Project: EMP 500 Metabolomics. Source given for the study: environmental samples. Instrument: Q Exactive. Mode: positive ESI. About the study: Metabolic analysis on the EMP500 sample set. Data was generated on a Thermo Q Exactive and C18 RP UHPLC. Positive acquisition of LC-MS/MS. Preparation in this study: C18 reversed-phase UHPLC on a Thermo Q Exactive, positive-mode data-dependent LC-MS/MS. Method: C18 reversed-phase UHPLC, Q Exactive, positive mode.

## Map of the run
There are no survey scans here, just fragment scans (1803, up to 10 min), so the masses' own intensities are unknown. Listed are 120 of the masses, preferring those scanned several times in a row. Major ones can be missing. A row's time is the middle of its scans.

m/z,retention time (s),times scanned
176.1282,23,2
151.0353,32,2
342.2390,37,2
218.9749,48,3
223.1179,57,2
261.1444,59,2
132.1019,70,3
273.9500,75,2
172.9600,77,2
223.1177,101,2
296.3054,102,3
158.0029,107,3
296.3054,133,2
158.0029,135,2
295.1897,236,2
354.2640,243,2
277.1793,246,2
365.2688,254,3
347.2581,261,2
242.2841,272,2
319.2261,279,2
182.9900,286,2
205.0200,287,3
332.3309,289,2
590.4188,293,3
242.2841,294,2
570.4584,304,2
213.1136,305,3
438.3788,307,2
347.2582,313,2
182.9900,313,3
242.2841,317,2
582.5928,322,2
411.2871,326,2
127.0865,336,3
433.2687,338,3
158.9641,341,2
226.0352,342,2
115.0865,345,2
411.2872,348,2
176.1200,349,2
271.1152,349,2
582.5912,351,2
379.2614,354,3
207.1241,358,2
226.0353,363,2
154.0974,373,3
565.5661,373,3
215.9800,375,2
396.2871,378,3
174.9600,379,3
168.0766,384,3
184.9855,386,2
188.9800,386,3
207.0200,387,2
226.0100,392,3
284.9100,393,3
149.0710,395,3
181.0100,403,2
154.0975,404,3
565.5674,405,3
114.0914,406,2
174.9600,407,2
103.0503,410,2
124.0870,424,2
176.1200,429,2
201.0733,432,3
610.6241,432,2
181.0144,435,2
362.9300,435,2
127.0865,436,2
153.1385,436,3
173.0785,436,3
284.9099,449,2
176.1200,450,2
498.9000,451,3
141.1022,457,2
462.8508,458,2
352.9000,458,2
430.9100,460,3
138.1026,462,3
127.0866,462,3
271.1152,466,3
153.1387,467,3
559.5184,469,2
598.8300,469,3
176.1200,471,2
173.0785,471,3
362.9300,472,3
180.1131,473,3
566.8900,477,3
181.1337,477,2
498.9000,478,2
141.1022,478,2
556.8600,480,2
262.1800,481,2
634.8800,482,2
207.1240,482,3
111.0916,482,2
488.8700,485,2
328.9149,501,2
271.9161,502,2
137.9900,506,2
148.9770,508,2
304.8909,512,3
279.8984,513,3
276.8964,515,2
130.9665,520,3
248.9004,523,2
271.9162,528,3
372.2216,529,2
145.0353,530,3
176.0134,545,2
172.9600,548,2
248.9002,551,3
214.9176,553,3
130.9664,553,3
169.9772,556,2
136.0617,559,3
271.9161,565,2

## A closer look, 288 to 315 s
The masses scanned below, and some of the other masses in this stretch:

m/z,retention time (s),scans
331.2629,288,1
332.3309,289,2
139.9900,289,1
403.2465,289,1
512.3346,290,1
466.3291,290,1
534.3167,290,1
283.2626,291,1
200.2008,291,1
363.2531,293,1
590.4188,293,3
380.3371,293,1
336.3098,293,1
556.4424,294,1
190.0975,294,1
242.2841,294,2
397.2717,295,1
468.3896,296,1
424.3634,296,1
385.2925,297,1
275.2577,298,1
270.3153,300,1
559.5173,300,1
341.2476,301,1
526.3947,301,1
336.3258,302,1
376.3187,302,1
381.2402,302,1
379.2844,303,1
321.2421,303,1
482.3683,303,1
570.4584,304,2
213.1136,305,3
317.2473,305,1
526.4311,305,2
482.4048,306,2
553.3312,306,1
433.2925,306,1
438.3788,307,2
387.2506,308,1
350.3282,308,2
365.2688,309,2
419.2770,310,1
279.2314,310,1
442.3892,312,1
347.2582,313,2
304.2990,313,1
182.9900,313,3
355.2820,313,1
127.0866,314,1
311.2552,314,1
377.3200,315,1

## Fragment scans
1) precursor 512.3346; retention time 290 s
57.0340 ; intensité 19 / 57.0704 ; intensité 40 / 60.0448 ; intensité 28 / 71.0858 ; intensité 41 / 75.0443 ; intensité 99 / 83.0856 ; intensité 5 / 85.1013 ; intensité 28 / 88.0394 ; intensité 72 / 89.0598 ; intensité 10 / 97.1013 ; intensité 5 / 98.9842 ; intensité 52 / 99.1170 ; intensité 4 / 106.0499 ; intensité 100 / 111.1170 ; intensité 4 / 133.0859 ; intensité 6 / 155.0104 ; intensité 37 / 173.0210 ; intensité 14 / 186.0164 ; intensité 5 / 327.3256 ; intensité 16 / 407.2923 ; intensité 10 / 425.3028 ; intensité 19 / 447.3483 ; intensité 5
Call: Likely the lipid LPS O-18:0 (C24H50NO8P, [M+H]+).
Peak formulas, by exact mass: 57.0340 = C3H5O+ | 57.0704 = C4H9+ | 60.0448 = C2H6NO+ | 71.0858 = C5H11+ | 75.0443 = C3H7O2+ | 83.0856 = C6H11+ | 85.1013 = C6H13+ | 88.0394 = C3H6NO2+ | 89.0598 = C4H9O2+ | 97.1013 = C7H13+ | 98.9842 = H4O4P+ | 106.0499 = C3H8NO3+ | 133.0859 = C6H13O3+ | 155.0104 = C3H8O5P+ | 173.0210 = C3H10O6P+ | 186.0164 = C3H9NO6P+ | 327.3256 = C21H43O2+ | 407.2923 = C21H44O5P+ | 425.3028 = C21H46O6P+

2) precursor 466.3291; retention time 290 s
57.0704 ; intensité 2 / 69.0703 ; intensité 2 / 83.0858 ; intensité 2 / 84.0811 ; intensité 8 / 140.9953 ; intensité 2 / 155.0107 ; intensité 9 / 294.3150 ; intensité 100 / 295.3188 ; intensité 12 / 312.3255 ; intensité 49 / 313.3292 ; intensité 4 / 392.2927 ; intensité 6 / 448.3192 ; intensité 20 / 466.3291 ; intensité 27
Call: Likely formula C23H48NO6P ([M+H]+, ion C23H49NO6P+).
Chance of each structure for C23H48NO6P [M+H]+: 9% CCCCCCCCC=CCCCCCCCCNCCOP(=O)(O)OCC(O)CO (in silico) | 91% other
Peak formulas, by exact mass: 84.0811 = C5H10N+ | 155.0107 = C3H8O5P+ | 294.3150 = C20H40N+ | 312.3255 = C20H42NO+ | 392.2927 = C20H43NO4P+ | 448.3192 = C23H47NO5P+ | 466.3291 = C23H49NO6P+ (precursor)

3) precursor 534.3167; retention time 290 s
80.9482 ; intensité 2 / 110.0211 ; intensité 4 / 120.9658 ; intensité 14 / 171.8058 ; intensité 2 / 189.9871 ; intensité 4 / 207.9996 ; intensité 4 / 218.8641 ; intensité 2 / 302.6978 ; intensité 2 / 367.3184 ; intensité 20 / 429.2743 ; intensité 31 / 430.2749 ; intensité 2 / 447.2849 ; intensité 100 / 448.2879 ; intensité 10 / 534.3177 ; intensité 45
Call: Appears at about the same time as scan 1, and together they fit one molecule, C24H50NO8P, as [M+H]+ there and [M+Na]+ here. Likely the lipid LPS O-18:0 (C24H50NO8P, [M+Na]+).
Peak formulas, by exact mass: 189.9871 = C3H6NNaO5P+ | 367.3184 = C21H44NaO3+ | 534.3177 = C24H50NNaO8P+ (precursor)

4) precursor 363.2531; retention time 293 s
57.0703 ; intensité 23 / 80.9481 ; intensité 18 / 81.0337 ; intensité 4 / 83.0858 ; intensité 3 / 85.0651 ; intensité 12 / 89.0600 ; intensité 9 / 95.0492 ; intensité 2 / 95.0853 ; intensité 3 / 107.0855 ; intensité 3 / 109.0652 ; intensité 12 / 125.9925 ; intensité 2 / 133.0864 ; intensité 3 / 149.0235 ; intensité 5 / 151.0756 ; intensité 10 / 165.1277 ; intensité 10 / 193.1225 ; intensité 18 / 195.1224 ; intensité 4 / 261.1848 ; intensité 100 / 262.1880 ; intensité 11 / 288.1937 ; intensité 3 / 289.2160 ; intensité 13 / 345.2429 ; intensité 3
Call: Composition C22H35O4+; not identified further.
Peak formulas, by exact mass: 57.0703 = C4H9+ | 85.0651 = C5H9O+ | 109.0652 = C7H9O+ | 149.0235 = C8H5O3+ | 151.0756 = C9H11O2+ | 165.1277 = C11H17O+ | 193.1225 = C12H17O2+ | 261.1848 = C17H25O2+ | 289.2160 = C19H29O2+

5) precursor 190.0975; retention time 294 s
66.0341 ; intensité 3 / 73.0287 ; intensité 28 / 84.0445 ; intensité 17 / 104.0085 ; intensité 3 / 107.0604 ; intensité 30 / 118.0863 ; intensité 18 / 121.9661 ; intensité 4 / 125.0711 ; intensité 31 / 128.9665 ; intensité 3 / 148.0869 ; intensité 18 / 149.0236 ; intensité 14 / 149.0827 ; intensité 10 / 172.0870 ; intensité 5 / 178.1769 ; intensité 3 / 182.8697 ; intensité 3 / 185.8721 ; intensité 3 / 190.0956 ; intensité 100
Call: Losses from the precursor: H2O to 172.0870, C2H2O to 148.0869. Small ions: 148.0869 C8H10N3+, 107.0604 C6H7N2+, 84.0445 C4H6NO+, 66.0341 C4H4N+.

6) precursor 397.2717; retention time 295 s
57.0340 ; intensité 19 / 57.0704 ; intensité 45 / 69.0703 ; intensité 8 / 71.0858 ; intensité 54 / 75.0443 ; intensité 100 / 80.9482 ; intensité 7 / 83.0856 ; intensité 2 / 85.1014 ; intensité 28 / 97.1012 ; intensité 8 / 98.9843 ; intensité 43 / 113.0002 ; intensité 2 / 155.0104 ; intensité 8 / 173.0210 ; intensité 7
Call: A weak lead: LPA O-16:0, C19H41O6P, [M+H]+.
Peak formulas, by exact mass: 57.0340 = C3H5O+ | 57.0704 = C4H9+ | 69.0703 = C5H9+ | 71.0858 = C5H11+ | 75.0443 = C3H7O2+ | 85.1014 = C6H13+ | 97.1012 = C7H13+ | 98.9843 = H4O4P+ | 155.0104 = C3H8O5P+ | 173.0210 = C3H10O6P+

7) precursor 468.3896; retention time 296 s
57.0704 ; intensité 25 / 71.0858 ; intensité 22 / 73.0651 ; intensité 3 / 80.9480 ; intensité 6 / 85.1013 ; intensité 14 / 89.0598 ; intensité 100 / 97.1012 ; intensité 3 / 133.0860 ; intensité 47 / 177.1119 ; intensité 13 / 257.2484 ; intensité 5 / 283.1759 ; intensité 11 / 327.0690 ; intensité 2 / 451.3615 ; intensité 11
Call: Tentatively Hexaethylene glycol monododecyl ether, CCCCCCCCCCCCOCCOCCOCCOCCOCCOCCO or a related isomer (C24H50O7, [M+NH4]+).
Peak formulas, by exact mass: 57.0704 = C4H9+ | 71.0858 = C5H11+ | 85.1013 = C6H13+ | 257.2484 = C16H33O2+ | 283.1759 = C12H27O7+ | 451.3615 = C24H51O7+

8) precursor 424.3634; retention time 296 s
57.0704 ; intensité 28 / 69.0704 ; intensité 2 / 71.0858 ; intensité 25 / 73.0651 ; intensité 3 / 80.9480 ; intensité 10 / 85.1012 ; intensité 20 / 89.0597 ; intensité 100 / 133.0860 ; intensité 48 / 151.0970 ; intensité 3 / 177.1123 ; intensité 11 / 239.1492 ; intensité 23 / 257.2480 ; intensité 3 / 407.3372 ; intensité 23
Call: Tentatively Laureth-5, CCCCCCCCCCCCOCCOCCOCCOCCOCCO or a related isomer (C22H46O6, [M+NH4]+).
Peak formulas, by exact mass: 57.0704 = C4H9+ | 71.0858 = C5H11+ | 85.1012 = C6H13+ | 239.1492 = C10H23O6+ | 407.3372 = C22H47O6+

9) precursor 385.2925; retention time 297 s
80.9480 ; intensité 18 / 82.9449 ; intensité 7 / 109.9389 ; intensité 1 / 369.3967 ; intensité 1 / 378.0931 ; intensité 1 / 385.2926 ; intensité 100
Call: Composition C20H42NaO5+; not identified further. This ion alone may not settle the call.

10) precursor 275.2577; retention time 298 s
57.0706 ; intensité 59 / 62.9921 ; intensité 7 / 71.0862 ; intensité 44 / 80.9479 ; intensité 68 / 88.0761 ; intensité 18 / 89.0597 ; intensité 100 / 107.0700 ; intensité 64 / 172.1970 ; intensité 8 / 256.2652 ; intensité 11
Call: Tentatively 2-(2-dodecoxyethoxy)ethanol, CCCCCCCCCCCCOCCOCCO or a related isomer (C16H34O3, [M+H]+). Likely class: Organooxygen compounds.
Peak formulas, by exact mass: 57.0706 = C4H9+ | 71.0862 = C5H11+ | 107.0700 = C4H11O3+

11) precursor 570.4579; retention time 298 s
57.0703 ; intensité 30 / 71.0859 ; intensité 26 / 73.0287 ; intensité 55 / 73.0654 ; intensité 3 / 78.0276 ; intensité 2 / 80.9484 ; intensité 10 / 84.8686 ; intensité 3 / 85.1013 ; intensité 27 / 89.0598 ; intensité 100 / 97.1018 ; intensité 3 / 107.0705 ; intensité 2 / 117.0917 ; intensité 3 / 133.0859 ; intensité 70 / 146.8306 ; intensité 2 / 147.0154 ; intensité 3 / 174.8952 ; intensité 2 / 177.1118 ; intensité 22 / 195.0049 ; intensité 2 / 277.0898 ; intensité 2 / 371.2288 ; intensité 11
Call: Tentatively CCCCCCCCCCCCCOCCOCCOCCOCCOCCOCCOCCOCCO or a related isomer (C29H60O9, [M+NH4]+).
Peak formulas, by exact mass: 57.0703 = C4H9+ | 71.0859 = C5H11+ | 73.0287 = C3H5O2+ | 85.1013 = C6H13+ | 89.0598 = C4H9O2+ | 133.0859 = C6H13O3+ | 177.1118 = C8H17O4+ | 371.2288 = C16H35O9+

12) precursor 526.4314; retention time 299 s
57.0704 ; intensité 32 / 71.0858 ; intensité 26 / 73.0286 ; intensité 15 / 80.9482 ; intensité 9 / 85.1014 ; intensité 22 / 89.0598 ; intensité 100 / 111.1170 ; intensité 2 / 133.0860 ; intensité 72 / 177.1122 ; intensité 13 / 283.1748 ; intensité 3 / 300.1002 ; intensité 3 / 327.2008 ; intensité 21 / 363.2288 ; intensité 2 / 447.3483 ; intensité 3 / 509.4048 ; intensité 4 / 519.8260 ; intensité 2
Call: [M+NH4]+ of C27H56O8; probably CCCCCCCCCCCCCOCCOCCOCCOCCOCCOCCOCCO or a near isomer.
Peak formulas, by exact mass: 57.0704 = C4H9+ | 71.0858 = C5H11+ | 73.0286 = C3H5O2+ | 85.1014 = C6H13+ | 327.2008 = C14H31O8+ | 509.4048 = C27H57O8+

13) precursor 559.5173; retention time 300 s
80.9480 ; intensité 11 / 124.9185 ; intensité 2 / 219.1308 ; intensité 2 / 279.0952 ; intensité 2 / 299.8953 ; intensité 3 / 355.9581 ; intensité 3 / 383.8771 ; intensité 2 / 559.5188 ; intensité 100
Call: Composition C34H68N2NaO2+; not identified further. This ion alone may not settle the call.

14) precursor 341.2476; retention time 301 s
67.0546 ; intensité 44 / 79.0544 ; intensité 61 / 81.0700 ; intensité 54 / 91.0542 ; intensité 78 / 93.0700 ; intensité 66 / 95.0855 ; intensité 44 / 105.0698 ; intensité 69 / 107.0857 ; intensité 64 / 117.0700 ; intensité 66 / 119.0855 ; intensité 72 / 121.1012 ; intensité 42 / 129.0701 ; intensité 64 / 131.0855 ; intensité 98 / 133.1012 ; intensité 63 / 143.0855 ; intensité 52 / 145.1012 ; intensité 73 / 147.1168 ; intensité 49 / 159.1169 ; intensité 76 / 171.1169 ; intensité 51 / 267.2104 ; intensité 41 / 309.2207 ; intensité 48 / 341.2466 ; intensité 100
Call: Composition C23H33O2+; not identified further.
Peak formulas, by exact mass: 67.0546 = C5H7+ | 79.0544 = C6H7+ | 81.0700 = C6H9+ | 91.0542 = C7H7+ | 93.0700 = C7H9+ | 95.0855 = C7H11+ | 105.0698 = C8H9+ | 107.0857 = C8H11+ | 117.0700 = C9H9+ | 119.0855 = C9H11+ | 121.1012 = C9H13+ | 129.0701 = C10H9+ | 131.0855 = C10H11+ | 133.1012 = C10H13+ | 143.0855 = C11H11+ | 145.1012 = C11H13+ | 147.1168 = C11H15+ | 159.1169 = C12H15+ | 171.1169 = C13H15+ | 267.2104 = C20H27+ | 309.2207 = C22H29O+ | 341.2466 = C23H33O2+ (precursor)

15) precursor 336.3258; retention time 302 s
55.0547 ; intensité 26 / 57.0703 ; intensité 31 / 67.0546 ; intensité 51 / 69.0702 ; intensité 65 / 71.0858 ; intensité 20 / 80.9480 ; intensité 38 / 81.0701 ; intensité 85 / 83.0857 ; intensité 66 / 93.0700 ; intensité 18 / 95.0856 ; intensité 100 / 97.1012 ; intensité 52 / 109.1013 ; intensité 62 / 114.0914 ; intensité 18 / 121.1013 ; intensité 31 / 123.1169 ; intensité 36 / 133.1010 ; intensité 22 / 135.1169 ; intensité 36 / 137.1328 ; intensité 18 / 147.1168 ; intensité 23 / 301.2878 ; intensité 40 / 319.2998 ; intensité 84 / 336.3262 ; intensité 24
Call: A weak lead: FA 22:2 amide, C22H41NO, [M+H]+.
Peak formulas, by exact mass: 55.0547 = C4H7+ | 57.0703 = C4H9+ | 67.0546 = C5H7+ | 69.0702 = C5H9+ | 71.0858 = C5H11+ | 81.0701 = C6H9+ | 83.0857 = C6H11+ | 93.0700 = C7H9+ | 95.0856 = C7H11+ | 97.1012 = C7H13+ | 109.1013 = C8H13+ | 114.0914 = C6H12NO+ | 121.1013 = C9H13+ | 123.1169 = C9H15+ | 133.1010 = C10H13+ | 135.1169 = C10H15+ | 137.1328 = C10H17+ | 147.1168 = C11H15+ | 301.2878 = C22H37+ | 319.2998 = C22H39O+ | 336.3262 = C22H42NO+ (precursor)

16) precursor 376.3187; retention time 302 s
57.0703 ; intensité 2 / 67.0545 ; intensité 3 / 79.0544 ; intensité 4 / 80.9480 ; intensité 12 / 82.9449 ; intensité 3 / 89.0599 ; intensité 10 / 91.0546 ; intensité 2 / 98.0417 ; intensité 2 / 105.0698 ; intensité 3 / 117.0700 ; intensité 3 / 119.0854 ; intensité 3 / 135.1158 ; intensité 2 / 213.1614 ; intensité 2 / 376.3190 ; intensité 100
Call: Best ion formula, uncertain: C24H42NO2+. A better scan would help confirm this.
Peak formulas, by exact mass: 57.0703 = C4H9+ | 67.0545 = C5H7+ | 79.0544 = C6H7+ | 91.0546 = C7H7+ | 105.0698 = C8H9+ | 117.0700 = C9H9+ | 119.0854 = C9H11+ | 376.3190 = C24H42NO2+ (precursor)

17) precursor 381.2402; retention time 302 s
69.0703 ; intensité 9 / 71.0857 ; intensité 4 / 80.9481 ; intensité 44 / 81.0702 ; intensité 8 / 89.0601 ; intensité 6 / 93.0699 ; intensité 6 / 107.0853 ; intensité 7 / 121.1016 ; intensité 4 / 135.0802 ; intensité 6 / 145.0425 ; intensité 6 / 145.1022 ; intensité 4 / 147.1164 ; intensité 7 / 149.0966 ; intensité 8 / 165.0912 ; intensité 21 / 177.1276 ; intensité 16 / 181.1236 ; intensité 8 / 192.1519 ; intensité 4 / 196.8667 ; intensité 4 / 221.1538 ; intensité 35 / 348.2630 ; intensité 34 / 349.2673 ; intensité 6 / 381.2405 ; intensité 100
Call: Small ions: 149.0966 C10H13O+, 147.1164 C11H15+, 145.1022 C11H13+, 121.1016 C9H13+, 107.0853 C8H11+, 93.0699 C7H9+, 89.0601 C4H9O2+, 81.0702 C6H9+, 71.0857 C5H11+, 69.0703 C5H9+.

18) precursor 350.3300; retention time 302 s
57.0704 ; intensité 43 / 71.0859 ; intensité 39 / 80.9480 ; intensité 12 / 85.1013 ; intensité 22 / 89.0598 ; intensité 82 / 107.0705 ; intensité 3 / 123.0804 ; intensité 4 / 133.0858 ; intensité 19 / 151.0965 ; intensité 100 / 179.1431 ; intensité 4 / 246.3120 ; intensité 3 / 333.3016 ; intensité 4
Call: Small ions: 89.0598 C4H9O2+, 85.1013 C6H13+, 71.0859 C5H11+, 57.0704 C4H9+.

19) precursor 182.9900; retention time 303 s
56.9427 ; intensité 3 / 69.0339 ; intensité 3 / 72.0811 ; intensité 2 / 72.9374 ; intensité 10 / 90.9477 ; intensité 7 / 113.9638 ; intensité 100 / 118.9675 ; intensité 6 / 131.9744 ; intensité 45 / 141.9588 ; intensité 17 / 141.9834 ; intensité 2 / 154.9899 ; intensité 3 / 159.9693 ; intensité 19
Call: Likely inorganic or metal-containing ion. A better scan would help confirm this.

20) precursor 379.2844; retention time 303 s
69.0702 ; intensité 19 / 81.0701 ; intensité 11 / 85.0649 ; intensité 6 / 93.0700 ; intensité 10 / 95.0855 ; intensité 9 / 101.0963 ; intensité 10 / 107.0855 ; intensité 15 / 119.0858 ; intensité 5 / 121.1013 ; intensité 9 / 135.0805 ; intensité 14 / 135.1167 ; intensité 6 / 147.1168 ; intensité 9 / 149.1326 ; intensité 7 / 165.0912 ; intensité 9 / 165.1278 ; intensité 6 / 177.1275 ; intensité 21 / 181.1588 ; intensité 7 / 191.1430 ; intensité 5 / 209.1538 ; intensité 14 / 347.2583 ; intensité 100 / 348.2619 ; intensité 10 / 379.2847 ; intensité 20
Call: Likely formula C23H38O4 ([M+H]+, ion C23H39O4+).
Peak formulas, by exact mass: 69.0702 = C5H9+ | 81.0701 = C6H9+ | 85.0649 = C5H9O+ | 93.0700 = C7H9+ | 95.0855 = C7H11+ | 101.0963 = C6H13O+ | 107.0855 = C8H11+ | 119.0858 = C9H11+ | 121.1013 = C9H13+ | 135.0805 = C9H11O+ | 135.1167 = C10H15+ | 147.1168 = C11H15+ | 149.1326 = C11H17+ | 165.0912 = C10H13O2+ | 165.1278 = C11H17O+ | 177.1275 = C12H17O+ | 181.1588 = C12H21O+ | 191.1430 = C13H19O+ | 209.1538 = C13H21O2+ | 347.2583 = C22H35O3+ | 379.2847 = C23H39O4+ (precursor)

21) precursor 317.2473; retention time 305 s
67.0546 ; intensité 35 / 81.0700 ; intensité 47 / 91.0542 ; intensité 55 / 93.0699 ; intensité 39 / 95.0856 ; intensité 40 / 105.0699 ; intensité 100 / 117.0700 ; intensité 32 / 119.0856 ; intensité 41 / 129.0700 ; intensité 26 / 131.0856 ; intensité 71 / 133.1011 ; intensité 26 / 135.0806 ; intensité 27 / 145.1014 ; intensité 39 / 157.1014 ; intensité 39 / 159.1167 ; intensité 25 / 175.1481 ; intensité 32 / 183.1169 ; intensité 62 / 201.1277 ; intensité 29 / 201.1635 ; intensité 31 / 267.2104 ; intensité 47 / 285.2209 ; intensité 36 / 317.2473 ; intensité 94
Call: Composition C21H33O2+; not identified further.
Peak formulas, by exact mass: 67.0546 = C5H7+ | 81.0700 = C6H9+ | 91.0542 = C7H7+ | 93.0699 = C7H9+ | 95.0856 = C7H11+ | 105.0699 = C8H9+ | 117.0700 = C9H9+ | 119.0856 = C9H11+ | 129.0700 = C10H9+ | 131.0856 = C10H11+ | 133.1011 = C10H13+ | 135.0806 = C9H11O+ | 145.1014 = C11H13+ | 157.1014 = C12H13+ | 159.1167 = C12H15+ | 175.1481 = C13H19+ | 201.1277 = C14H17O+ | 201.1635 = C15H21+ | 267.2104 = C20H27+ | 285.2209 = C20H29O+ | 317.2473 = C21H33O2+ (precursor)

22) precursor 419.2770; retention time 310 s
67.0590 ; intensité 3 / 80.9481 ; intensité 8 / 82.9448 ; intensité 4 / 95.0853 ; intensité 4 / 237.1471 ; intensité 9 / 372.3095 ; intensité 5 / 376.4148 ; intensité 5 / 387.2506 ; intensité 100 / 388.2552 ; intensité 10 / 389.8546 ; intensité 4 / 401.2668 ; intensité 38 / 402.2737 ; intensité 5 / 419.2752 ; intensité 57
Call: Likely formula C23H40O5 ([M+Na]+, ion C23H40NaO5+).
Peak formulas, by exact mass: 95.0853 = C7H11+ | 237.1471 = C12H22NaO3+ | 387.2506 = C22H36NaO4+ | 401.2668 = C23H38NaO4+ | 419.2752 = C23H40NaO5+ (precursor)

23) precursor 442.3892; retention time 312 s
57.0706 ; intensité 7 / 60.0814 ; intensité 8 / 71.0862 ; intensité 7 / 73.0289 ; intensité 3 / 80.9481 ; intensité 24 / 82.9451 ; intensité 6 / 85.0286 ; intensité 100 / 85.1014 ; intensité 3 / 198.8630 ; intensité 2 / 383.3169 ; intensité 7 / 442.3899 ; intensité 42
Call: [M+H]+ of CAR 19:0, C26H51NO4 (rule-based lipid annotation).
Peak formulas, by exact mass: 57.0706 = C4H9+ | 60.0814 = C3H10N+ | 71.0862 = C5H11+ | 85.0286 = C4H5O2+ | 383.3169 = C23H43O4+ | 442.3899 = C26H52NO4+ (precursor)

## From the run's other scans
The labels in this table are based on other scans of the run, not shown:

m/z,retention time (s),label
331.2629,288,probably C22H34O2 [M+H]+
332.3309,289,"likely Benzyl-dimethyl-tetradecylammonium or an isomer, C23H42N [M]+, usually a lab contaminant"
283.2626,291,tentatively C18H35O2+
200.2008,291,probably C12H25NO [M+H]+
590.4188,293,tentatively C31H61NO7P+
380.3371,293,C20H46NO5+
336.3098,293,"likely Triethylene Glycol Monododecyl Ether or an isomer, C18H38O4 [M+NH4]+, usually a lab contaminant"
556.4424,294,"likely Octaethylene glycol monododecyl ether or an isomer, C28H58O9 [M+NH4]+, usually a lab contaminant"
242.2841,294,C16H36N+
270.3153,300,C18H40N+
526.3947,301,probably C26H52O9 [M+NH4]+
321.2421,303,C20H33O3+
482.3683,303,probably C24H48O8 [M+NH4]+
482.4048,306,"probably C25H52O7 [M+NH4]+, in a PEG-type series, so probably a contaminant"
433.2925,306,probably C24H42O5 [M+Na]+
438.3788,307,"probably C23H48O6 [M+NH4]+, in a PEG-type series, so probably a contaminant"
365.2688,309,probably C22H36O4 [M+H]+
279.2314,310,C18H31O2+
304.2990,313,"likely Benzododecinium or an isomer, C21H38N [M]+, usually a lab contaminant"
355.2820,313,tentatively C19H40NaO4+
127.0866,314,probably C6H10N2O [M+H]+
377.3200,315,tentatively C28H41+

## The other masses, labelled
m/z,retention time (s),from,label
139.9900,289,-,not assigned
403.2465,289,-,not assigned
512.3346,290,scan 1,"likely LPS O-18:0, C24H50NO8P [M+H]+"
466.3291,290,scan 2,probably C23H48NO6P [M+H]+
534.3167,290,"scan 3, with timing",probably [M+Na]+ of the molecule that gives 512.3346 (likely LPS O-18:0)
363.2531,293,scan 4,C22H35O4+
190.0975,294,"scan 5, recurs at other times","not assigned (perhaps background, or a peak's tail)"
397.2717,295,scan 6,"tentatively LPA O-16:0, C19H41O6P [M+H]+"
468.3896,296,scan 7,"tentatively Hexaethylene glycol monododecyl ether or an isomer, C24H50O7 [M+NH4]+, usually a lab contaminant"
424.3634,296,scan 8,"tentatively Laureth-5 or an isomer, C22H46O6 [M+NH4]+, usually a lab contaminant"
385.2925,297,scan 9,probably C20H42NaO5+
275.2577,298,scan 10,"tentatively 2-(2-dodecoxyethoxy)ethanol or an isomer, C16H34O3 [M+H]+, usually a lab contaminant"
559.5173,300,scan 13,probably C34H68N2NaO2+
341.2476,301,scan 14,C23H33O2+
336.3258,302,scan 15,"tentatively FA 22:2 amide, C22H41NO [M+H]+, usually a lab contaminant"
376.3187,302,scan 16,tentatively C24H42NO2+
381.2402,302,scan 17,not assigned
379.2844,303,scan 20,probably C23H38O4 [M+H]+
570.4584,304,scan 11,"tentatively CCCCCCCCCCCCCOCCOCCOCCOCCOCCOCCOCCOCCO or an isomer, C29H60O9 [M+NH4]+, usually a lab contaminant"
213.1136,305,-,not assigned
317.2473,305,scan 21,C21H33O2+
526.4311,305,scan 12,"likely CCCCCCCCCCCCCOCCOCCOCCOCCOCCOCCOCCO or an isomer, C27H56O8 [M+NH4]+, usually a lab contaminant"
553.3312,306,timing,probably [M+2Na-H]+ of the molecule that gives 526.3947 (C26H52O9)
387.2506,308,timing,probably [M+Na]+ of the molecule that gives 365.2688 (C22H36O4)
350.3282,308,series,"likely a PEG-type polymer or detergent, one of a series with steps of C2H4O"
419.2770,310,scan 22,probably C23H40O5 [M+Na]+
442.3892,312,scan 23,"CAR 19:0, C26H51NO4 [M+H]+"
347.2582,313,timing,probably [M+H-H2O]+ of the molecule that gives 365.2688 (C22H36O4)
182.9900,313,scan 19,probably an inorganic or metal-containing ion
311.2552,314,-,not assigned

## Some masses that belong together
- At 290 s, 2 masses probably come from one molecule, likely LPS O-18:0 (C24H50NO8P): 512.3346 [M+H]+ and 534.3167 [M+Na]+.
- At 301 s, 2 masses probably come from one molecule, C26H52O9: 526.3947 [M+NH4]+ and 553.3312 [M+2Na-H]+.
- At 309 s, 3 masses probably come from one molecule, C22H36O4: 365.2688 [M+H]+, 387.2506 [M+Na]+ and 347.2582 [M+H-H2O]+.